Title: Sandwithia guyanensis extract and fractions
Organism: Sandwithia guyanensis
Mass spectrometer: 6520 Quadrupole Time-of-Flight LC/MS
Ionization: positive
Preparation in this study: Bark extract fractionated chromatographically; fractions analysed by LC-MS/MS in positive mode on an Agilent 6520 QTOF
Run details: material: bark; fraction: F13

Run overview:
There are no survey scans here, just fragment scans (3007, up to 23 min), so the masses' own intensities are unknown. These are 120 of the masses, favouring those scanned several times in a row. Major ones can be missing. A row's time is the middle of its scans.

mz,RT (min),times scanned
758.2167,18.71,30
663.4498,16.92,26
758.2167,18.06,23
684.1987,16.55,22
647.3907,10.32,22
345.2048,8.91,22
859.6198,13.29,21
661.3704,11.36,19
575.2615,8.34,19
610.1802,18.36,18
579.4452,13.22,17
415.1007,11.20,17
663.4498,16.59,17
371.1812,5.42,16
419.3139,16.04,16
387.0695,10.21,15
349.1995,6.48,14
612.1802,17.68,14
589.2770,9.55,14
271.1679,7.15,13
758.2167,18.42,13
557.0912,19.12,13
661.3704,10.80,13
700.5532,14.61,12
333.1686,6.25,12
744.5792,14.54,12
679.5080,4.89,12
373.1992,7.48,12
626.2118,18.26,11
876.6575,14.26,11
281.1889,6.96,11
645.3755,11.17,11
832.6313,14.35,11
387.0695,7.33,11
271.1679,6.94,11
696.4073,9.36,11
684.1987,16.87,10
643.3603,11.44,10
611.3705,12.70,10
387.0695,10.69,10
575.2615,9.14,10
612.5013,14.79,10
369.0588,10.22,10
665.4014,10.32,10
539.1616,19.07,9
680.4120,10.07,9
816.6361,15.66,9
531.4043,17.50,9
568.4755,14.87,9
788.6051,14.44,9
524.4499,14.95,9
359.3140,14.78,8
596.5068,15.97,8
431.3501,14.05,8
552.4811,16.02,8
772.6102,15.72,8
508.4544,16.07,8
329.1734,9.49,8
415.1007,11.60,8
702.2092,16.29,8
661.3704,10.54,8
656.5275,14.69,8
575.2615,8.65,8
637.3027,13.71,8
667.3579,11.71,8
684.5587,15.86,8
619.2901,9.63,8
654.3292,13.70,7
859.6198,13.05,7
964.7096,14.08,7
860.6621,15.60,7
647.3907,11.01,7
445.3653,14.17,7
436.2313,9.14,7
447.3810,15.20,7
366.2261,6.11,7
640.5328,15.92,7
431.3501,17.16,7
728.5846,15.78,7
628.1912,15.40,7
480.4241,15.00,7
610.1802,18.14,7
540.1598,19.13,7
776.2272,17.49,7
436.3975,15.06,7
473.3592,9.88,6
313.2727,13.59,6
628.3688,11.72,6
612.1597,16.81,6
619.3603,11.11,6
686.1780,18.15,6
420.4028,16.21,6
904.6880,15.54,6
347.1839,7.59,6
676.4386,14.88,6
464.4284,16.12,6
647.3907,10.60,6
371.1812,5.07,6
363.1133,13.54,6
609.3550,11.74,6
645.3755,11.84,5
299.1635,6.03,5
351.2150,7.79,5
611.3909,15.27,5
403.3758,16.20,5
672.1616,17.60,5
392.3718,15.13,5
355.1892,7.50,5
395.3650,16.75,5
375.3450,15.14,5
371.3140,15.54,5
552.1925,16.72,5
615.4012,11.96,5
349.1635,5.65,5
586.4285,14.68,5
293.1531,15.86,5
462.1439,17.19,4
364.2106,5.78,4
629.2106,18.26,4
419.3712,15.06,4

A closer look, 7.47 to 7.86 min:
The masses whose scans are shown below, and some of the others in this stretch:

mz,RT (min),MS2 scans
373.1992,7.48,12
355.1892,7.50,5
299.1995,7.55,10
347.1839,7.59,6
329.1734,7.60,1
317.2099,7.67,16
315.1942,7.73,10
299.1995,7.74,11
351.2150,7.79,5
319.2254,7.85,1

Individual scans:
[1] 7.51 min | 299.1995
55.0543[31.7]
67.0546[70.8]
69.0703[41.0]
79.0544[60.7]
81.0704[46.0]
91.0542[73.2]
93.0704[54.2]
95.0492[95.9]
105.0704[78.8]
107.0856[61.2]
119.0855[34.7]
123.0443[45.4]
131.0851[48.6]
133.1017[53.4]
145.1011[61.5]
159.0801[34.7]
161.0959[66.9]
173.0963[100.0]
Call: Composition C20H27O2+; not identified further.
Peaks:
173.0963 C12H13O+
161.0959 C11H13O+
159.0801 C11H11O+
145.1011 C11H13+
133.1017 C10H13+
131.0851 C10H11+
123.0443 C7H7O2+
119.0855 C9H11+
107.0856 C8H11+
105.0704 C8H9+
95.0492 C6H7O+
93.0704 C7H9+
91.0542 C7H7+
81.0704 C6H9+
79.0544 C6H7+
69.0703 C5H9+
67.0546 C5H7+
55.0543 C4H7+

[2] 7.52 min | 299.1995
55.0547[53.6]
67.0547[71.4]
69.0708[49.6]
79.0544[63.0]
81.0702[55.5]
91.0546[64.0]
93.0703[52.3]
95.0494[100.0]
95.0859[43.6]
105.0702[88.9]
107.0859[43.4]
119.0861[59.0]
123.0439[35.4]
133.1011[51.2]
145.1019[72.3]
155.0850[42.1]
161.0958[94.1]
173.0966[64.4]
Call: Composition C20H27O2+; not identified further.
Peaks:
173.0966 C12H13O+
161.0958 C11H13O+
155.0850 C12H11+
145.1019 C11H13+
133.1011 C10H13+
123.0439 C7H7O2+
119.0861 C9H11+
107.0859 C8H11+
105.0702 C8H9+
95.0859 C7H11+
95.0494 C6H7O+
93.0703 C7H9+
91.0546 C7H7+
81.0702 C6H9+
79.0544 C6H7+
69.0708 C5H9+
67.0547 C5H7+
55.0547 C4H7+

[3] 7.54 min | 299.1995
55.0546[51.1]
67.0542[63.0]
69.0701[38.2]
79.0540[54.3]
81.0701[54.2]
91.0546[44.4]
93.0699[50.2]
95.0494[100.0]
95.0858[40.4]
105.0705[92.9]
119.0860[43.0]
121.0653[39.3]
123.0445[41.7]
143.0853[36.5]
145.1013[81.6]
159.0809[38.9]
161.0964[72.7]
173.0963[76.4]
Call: Composition C20H27O2+; not identified further.
Peaks:
173.0963 C12H13O+
161.0964 C11H13O+
159.0809 C11H11O+
145.1013 C11H13+
143.0853 C11H11+
123.0445 C7H7O2+
121.0653 C8H9O+
119.0860 C9H11+
105.0705 C8H9+
95.0858 C7H11+
95.0494 C6H7O+
93.0699 C7H9+
91.0546 C7H7+
81.0701 C6H9+
79.0540 C6H7+
69.0701 C5H9+
67.0542 C5H7+
55.0546 C4H7+

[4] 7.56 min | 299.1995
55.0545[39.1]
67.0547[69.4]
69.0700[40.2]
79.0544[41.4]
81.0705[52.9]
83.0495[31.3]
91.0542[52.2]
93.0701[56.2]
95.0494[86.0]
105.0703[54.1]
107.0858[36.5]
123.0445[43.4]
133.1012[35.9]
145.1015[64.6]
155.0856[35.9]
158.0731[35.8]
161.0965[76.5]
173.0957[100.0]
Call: Composition C20H27O2+; not identified further.
Peaks:
173.0957 C12H13O+
161.0965 C11H13O+
158.0731 C11H10O+•
155.0856 C12H11+
145.1015 C11H13+
133.1012 C10H13+
123.0445 C7H7O2+
107.0858 C8H11+
105.0703 C8H9+
95.0494 C6H7O+
93.0701 C7H9+
91.0542 C7H7+
83.0495 C5H7O+
81.0705 C6H9+
79.0544 C6H7+
69.0700 C5H9+
67.0547 C5H7+
55.0545 C4H7+

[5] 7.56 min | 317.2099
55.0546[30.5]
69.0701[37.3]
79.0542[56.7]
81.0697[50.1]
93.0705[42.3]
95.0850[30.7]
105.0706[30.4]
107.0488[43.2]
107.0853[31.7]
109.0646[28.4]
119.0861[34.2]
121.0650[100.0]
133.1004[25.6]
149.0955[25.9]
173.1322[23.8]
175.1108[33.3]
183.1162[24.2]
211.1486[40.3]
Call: Ion C20H29O3+, likely [M+H]+ of C20H28O3; structure open.
Peaks:
211.1486 C16H19+
183.1162 C14H15+
173.1322 C13H17+
149.0955 C10H13O+
133.1004 C10H13+
121.0650 C8H9O+
119.0861 C9H11+
109.0646 C7H9O+
107.0853 C8H11+
107.0488 C7H7O+
105.0706 C8H9+
95.0850 C7H11+
93.0705 C7H9+
81.0697 C6H9+
79.0542 C6H7+
69.0701 C5H9+
55.0546 C4H7+
Ranked candidates for C20H28O3 [M+H]+:
hydroxyretinoate, CC(C=CC1=C(C)C(O)CCC1(C)C)=CC=CC(C)=CC(=O)O: 0.16
CC(C)c1ccc2c(c1)C(O)CC1C(C)(C(=O)O)CCCC21C: 0.06
C=CC1(C)CC2CCC3C(C)(C(=O)O)CCCC3(C)C2=CC1=O: 0.05
Hardwickic acid, CC1CCC2(C)C(C(=O)O)=CCCC2C1(C)CCc1ccoc1: 0.04
CC(C)C1=CCC2C(=CCC3C(C)(C(=O)O)CCCC23C)C1=O: 0.03
not listed: 0.66

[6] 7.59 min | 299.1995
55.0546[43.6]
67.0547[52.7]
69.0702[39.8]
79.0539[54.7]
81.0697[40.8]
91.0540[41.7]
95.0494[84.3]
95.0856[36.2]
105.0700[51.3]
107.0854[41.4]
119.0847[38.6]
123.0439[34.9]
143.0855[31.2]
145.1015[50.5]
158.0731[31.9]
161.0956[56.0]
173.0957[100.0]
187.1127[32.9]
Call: Composition C20H27O2+; not identified further.
Peaks:
187.1127 C13H15O+
173.0957 C12H13O+
161.0956 C11H13O+
158.0731 C11H10O+•
145.1015 C11H13+
143.0855 C11H11+
123.0439 C7H7O2+
119.0847 C9H11+
107.0854 C8H11+
105.0700 C8H9+
95.0856 C7H11+
95.0494 C6H7O+
91.0540 C7H7+
81.0697 C6H9+
79.0539 C6H7+
69.0702 C5H9+
67.0547 C5H7+
55.0546 C4H7+

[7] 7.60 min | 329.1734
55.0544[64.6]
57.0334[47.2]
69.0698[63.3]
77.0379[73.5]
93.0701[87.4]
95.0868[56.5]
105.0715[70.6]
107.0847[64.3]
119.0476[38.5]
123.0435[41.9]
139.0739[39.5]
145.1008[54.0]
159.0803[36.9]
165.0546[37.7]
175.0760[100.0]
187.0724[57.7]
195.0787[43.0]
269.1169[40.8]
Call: Composition C20H25O4+; not identified further.

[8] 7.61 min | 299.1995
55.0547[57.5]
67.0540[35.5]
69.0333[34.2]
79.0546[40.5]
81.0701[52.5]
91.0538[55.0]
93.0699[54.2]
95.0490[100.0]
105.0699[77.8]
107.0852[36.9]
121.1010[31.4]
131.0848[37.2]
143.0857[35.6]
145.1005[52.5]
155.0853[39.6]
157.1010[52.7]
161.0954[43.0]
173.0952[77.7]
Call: Composition C20H27O2+; not identified further.
Peaks:
161.0954 C11H13O+
157.1010 C12H13+
155.0853 C12H11+
145.1005 C11H13+
143.0857 C11H11+
131.0848 C10H11+
121.1010 C9H13+
107.0852 C8H11+
105.0699 C8H9+
95.0490 C6H7O+
93.0699 C7H9+
91.0538 C7H7+
81.0701 C6H9+
79.0546 C6H7+
69.0333 C4H5O+
67.0540 C5H7+
55.0547 C4H7+

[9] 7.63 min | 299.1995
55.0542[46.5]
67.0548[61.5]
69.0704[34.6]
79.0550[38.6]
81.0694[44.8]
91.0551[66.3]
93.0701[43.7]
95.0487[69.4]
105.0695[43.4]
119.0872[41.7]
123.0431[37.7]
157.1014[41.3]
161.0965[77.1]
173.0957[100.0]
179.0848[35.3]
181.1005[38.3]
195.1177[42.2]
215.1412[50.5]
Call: Composition C20H27O2+; not identified further.
Peaks:
195.1177 C15H15+
181.1005 C14H13+
173.0957 C12H13O+
161.0965 C11H13O+
157.1014 C12H13+
105.0695 C8H9+
95.0487 C6H7O+
93.0701 C7H9+
91.0551 C7H7+
81.0694 C6H9+
79.0550 C6H7+
69.0704 C5H9+
67.0548 C5H7+
55.0542 C4H7+

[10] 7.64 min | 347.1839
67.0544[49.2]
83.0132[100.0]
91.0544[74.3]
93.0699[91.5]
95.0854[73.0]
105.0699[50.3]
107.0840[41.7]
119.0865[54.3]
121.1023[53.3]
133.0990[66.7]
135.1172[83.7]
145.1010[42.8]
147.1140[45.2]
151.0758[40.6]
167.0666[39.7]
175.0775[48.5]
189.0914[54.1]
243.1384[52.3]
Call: Ion C20H27O5+, likely [M+H]+ of C20H26O5; structure open.
Peaks:
243.1384 C16H19O2+
189.0914 C12H13O2+
151.0758 C9H11O2+
145.1010 C11H13+
135.1172 C10H15+
119.0865 C9H11+
105.0699 C8H9+
95.0854 C7H11+
93.0699 C7H9+
91.0544 C7H7+
83.0132 C4H3O2+
67.0544 C5H7+

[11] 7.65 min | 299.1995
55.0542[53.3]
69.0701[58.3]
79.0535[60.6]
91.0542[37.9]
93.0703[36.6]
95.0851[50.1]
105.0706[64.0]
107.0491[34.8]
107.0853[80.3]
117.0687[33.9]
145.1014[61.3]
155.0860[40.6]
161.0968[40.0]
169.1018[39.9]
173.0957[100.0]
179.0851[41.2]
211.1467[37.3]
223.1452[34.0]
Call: Composition C20H27O2+; not identified further.
Peaks:
173.0957 C12H13O+
169.1018 C13H13+
161.0968 C11H13O+
155.0860 C12H11+
145.1014 C11H13+
107.0853 C8H11+
107.0491 C7H7O+
105.0706 C8H9+
95.0851 C7H11+
93.0703 C7H9+
91.0542 C7H7+
79.0535 C6H7+
69.0701 C5H9+
55.0542 C4H7+

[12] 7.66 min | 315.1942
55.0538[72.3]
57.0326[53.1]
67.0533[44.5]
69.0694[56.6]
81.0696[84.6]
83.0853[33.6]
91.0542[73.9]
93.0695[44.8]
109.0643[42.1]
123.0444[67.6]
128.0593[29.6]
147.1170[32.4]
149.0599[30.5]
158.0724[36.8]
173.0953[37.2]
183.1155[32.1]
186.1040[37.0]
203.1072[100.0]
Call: Composition C20H27O3+; not identified further.
Peaks:
203.1072 C13H15O2+
186.1040 C13H14O+•
173.0953 C12H13O+
158.0724 C11H10O+•
149.0599 C9H9O2+
147.1170 C11H15+
123.0444 C7H7O2+
109.0643 C7H9O+
93.0695 C7H9+
91.0542 C7H7+
83.0853 C6H11+
81.0696 C6H9+
69.0694 C5H9+
67.0533 C5H7+
57.0326 C3H5O+
55.0538 C4H7+
Ranked candidates for C20H28O4 [M+H-H2O]+:
Carnosic acid, CC(C)c1cc2c(c(O)c1O)C1(C(=O)O)CCCC(C)(C)C1CC2: 0.16
not listed: 0.84

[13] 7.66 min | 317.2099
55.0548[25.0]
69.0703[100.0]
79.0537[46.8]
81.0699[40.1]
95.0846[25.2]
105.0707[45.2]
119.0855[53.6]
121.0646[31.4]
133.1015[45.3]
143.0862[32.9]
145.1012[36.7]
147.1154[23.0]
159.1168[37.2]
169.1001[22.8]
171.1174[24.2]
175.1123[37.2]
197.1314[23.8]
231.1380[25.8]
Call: Ion C20H29O3+, likely [M+H]+ of C20H28O3; structure open.
Peaks:
231.1380 C15H19O2+ (loss of C5H10O)
175.1123 C12H15O+
171.1174 C13H15+
159.1168 C12H15+
145.1012 C11H13+
143.0862 C11H11+
133.1015 C10H13+
121.0646 C8H9O+
119.0855 C9H11+
105.0707 C8H9+
95.0846 C7H11+
81.0699 C6H9+
79.0537 C6H7+
69.0703 C5H9+
55.0548 C4H7+
Ranked candidates for C20H28O3 [M+H]+:
hydroxyretinoate, CC(C=CC1=C(C)C(O)CCC1(C)C)=CC=CC(C)=CC(=O)O: 0.49
CC(C)=CCC1C(C)=CC=C(C=O)C1(C)C(=O)C=CC(C)(C)O: 0.04
not listed: 0.47

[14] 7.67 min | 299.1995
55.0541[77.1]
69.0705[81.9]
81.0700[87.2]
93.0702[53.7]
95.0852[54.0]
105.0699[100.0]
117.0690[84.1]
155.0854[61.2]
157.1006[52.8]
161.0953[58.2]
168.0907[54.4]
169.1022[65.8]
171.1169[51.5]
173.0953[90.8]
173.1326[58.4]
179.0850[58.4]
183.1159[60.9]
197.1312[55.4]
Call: Composition C20H27O2+; not identified further.
Peaks:
173.1326 C13H17+
173.0953 C12H13O+
171.1169 C13H15+
169.1022 C13H13+
161.0953 C11H13O+
157.1006 C12H13+
155.0854 C12H11+
117.0690 C9H9+
105.0699 C8H9+
95.0852 C7H11+
93.0702 C7H9+
81.0700 C6H9+
69.0705 C5H9+
55.0541 C4H7+

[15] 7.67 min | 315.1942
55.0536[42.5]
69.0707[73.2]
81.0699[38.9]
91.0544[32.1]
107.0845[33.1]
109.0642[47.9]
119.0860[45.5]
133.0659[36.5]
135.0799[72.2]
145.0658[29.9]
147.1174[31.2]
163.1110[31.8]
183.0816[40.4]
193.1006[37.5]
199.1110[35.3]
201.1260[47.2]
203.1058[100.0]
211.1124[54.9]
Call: Composition C20H27O3+; not identified further.
Peaks:
211.1124 C15H15O+
203.1058 C13H15O2+
199.1110 C14H15O+
163.1110 C11H15O+
147.1174 C11H15+
145.0658 C10H9O+
135.0799 C9H11O+
119.0860 C9H11+
109.0642 C7H9O+
91.0544 C7H7+
81.0699 C6H9+
69.0707 C5H9+
55.0536 C4H7+
Ranked candidates for C20H26O3 [M+H]+:
4-Oxoretinoic acid, CC(C=CC1=C(C)C(=O)CCC1(C)C)=CC=CC(C)=CC(=O)O: 0.06
19-Oxo-all-trans-retinoic acid, CC(C=CC=C(C=O)C=CC1=C(C)CCCC1(C)C)=CC(=O)O: 0.04
not listed: 0.90

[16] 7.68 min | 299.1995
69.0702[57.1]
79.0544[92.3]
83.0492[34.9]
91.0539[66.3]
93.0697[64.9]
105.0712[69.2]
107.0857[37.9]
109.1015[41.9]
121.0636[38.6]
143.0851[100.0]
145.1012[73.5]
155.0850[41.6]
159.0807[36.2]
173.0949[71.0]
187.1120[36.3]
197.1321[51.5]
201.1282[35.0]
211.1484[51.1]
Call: Composition C20H27O2+; not identified further.
Peaks:
211.1484 C16H19+ (loss of C4H8O2)
201.1282 C14H17O+ (loss of C6H10O)
197.1321 C15H17+
187.1120 C13H15O+
159.0807 C11H11O+
155.0850 C12H11+
145.1012 C11H13+
143.0851 C11H11+
109.1015 C8H13+
107.0857 C8H11+
93.0697 C7H9+
91.0539 C7H7+
83.0492 C5H7O+
79.0544 C6H7+
69.0702 C5H9+
Ranked candidates for C20H26O2 [M+H]+:
Norethindrone, C#CC1(O)CCC2C3CCC4=CC(=O)CCC4C3CCC21C: 0.16
icosa-3,17-dien-9,11-diyne-2,19-dione, CC(=O)C=CCCCCC#CC#CCCCCC=CC(C)=O: 0.06
CC(=O)C1=C(C=CC(C)=CC=CC(C)=CC=O)C(C)(C)CC1: 0.05
4-oxoretinal, CC(C=CC=C(C)C=CC1=C(C)C(=O)CCC1(C)C)=CC=O: 0.03
not listed: 0.70

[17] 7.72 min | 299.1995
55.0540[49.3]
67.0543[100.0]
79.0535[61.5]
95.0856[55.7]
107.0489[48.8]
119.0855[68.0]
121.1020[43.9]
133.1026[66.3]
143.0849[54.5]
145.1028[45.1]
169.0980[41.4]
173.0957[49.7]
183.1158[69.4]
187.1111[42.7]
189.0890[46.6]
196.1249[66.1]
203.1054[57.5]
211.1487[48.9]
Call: Composition C20H27O2+; not identified further.
Peaks:
211.1487 C16H19+ (loss of C4H8O2)
196.1249 C15H16+•
187.1111 C13H15O+
173.0957 C12H13O+
143.0849 C11H11+
121.1020 C9H13+
119.0855 C9H11+
107.0489 C7H7O+
95.0856 C7H11+
79.0535 C6H7+
67.0543 C5H7+
55.0540 C4H7+

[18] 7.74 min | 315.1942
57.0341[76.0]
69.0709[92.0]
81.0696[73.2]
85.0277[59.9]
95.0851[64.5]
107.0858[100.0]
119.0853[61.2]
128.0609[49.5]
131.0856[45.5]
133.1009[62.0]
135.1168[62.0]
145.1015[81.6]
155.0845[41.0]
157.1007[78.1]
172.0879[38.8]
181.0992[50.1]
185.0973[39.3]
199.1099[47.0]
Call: Composition C20H27O3+; not identified further.
Peaks:
172.0879 C12H12O+•
157.1007 C12H13+
145.1015 C11H13+
135.1168 C10H15+
133.1009 C10H13+
131.0856 C10H11+
119.0853 C9H11+
107.0858 C8H11+
95.0851 C7H11+
85.0277 C4H5O2+
81.0696 C6H9+
69.0709 C5H9+
57.0341 C3H5O+

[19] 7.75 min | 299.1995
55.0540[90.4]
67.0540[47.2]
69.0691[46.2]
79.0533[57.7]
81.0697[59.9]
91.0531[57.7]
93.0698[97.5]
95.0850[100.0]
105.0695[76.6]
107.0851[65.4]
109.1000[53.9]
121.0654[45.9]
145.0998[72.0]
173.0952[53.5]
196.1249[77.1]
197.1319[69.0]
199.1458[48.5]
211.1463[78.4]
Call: Composition C20H27O2+; not identified further.
Peaks:
197.1319 C15H17+
196.1249 C15H16+•
173.0952 C12H13O+
121.0654 C8H9O+
107.0851 C8H11+
105.0695 C8H9+
95.0850 C7H11+
93.0698 C7H9+
81.0697 C6H9+
79.0533 C6H7+
69.0691 C5H9+
67.0540 C5H7+
55.0540 C4H7+

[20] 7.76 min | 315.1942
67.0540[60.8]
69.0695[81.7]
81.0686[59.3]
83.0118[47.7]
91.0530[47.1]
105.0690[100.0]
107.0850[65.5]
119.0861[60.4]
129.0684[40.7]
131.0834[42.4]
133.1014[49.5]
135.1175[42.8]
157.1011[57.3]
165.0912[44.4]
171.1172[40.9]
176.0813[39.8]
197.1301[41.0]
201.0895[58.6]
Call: Composition C20H27O3+; not identified further.
Peaks:
171.1172 C13H15+
165.0912 C10H13O2+
157.1011 C12H13+
135.1175 C10H15+
133.1014 C10H13+
119.0861 C9H11+
107.0850 C8H11+
105.0690 C8H9+
69.0695 C5H9+
67.0540 C5H7+

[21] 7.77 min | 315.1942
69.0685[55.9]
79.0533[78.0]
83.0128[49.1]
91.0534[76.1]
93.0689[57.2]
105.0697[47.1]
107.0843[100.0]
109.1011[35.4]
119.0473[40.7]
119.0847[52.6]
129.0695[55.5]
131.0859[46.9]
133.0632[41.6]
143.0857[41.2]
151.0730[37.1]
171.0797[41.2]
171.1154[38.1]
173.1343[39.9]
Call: Composition C20H27O3+; not identified further.

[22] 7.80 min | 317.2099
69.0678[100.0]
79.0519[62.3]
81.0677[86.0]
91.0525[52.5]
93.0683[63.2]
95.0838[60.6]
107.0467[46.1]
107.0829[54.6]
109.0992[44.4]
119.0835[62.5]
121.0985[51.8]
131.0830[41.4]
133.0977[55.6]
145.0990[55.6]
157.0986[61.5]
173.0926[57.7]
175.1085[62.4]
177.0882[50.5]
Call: Composition C20H29O3+; not identified further. Much of the strong signal is not assigned to this ion.

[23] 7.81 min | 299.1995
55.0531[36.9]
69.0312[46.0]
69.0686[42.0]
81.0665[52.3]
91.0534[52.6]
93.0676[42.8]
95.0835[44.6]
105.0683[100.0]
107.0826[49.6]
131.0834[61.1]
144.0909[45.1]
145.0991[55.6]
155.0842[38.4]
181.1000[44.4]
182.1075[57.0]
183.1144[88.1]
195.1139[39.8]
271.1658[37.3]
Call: Composition C20H27O2+; not identified further. Much of the strong signal is not assigned to this ion.

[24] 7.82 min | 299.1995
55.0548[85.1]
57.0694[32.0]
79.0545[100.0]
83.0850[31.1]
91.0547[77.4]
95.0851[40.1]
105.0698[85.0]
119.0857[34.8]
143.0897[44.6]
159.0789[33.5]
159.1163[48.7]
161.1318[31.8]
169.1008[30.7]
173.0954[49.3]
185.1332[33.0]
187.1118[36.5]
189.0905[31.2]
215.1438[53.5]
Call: Composition C20H27O2+; not identified further.
Peaks:
215.1438 C15H19O+ (loss of C5H8O)
189.0905 C12H13O2+
187.1118 C13H15O+
185.1332 C14H17+
173.0954 C12H13O+
169.1008 C13H13+
161.1318 C12H17+
159.1163 C12H15+
119.0857 C9H11+
105.0698 C8H9+
95.0851 C7H11+
91.0547 C7H7+
83.0850 C6H11+
79.0545 C6H7+
57.0694 C4H9+
55.0548 C4H7+

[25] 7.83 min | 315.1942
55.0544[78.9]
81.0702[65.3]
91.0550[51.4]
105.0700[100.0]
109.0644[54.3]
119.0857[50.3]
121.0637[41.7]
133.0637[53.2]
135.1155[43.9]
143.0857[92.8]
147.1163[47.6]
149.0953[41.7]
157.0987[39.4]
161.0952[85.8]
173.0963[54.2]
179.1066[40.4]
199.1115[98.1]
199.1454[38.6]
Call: Composition C20H27O3+; not identified further.
Peaks:
199.1115 C14H15O+
179.1066 C11H15O2+
173.0963 C12H13O+
161.0952 C11H13O+
149.0953 C10H13O+
147.1163 C11H15+
143.0857 C11H11+
119.0857 C9H11+
109.0644 C7H9O+
105.0700 C8H9+
91.0550 C7H7+
81.0702 C6H9+
55.0544 C4H7+

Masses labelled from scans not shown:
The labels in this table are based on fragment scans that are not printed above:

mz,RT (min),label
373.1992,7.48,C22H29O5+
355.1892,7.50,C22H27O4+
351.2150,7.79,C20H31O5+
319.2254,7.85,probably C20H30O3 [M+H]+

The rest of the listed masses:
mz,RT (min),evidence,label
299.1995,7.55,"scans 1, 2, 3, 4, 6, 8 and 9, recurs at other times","C20H27O2+ (perhaps background, or a peak's tail)"
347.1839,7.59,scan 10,probably C20H26O5 [M+H]+
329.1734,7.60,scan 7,probably C20H25O4+
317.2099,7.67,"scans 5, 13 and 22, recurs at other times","probably C20H28O3 [M+H]+ (perhaps background, or a peak's tail)"
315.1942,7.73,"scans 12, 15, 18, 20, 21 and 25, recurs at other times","C20H27O3+ (perhaps background, or a peak's tail)"
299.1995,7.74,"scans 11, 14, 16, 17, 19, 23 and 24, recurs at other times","C20H27O2+ (perhaps background, or a peak's tail)"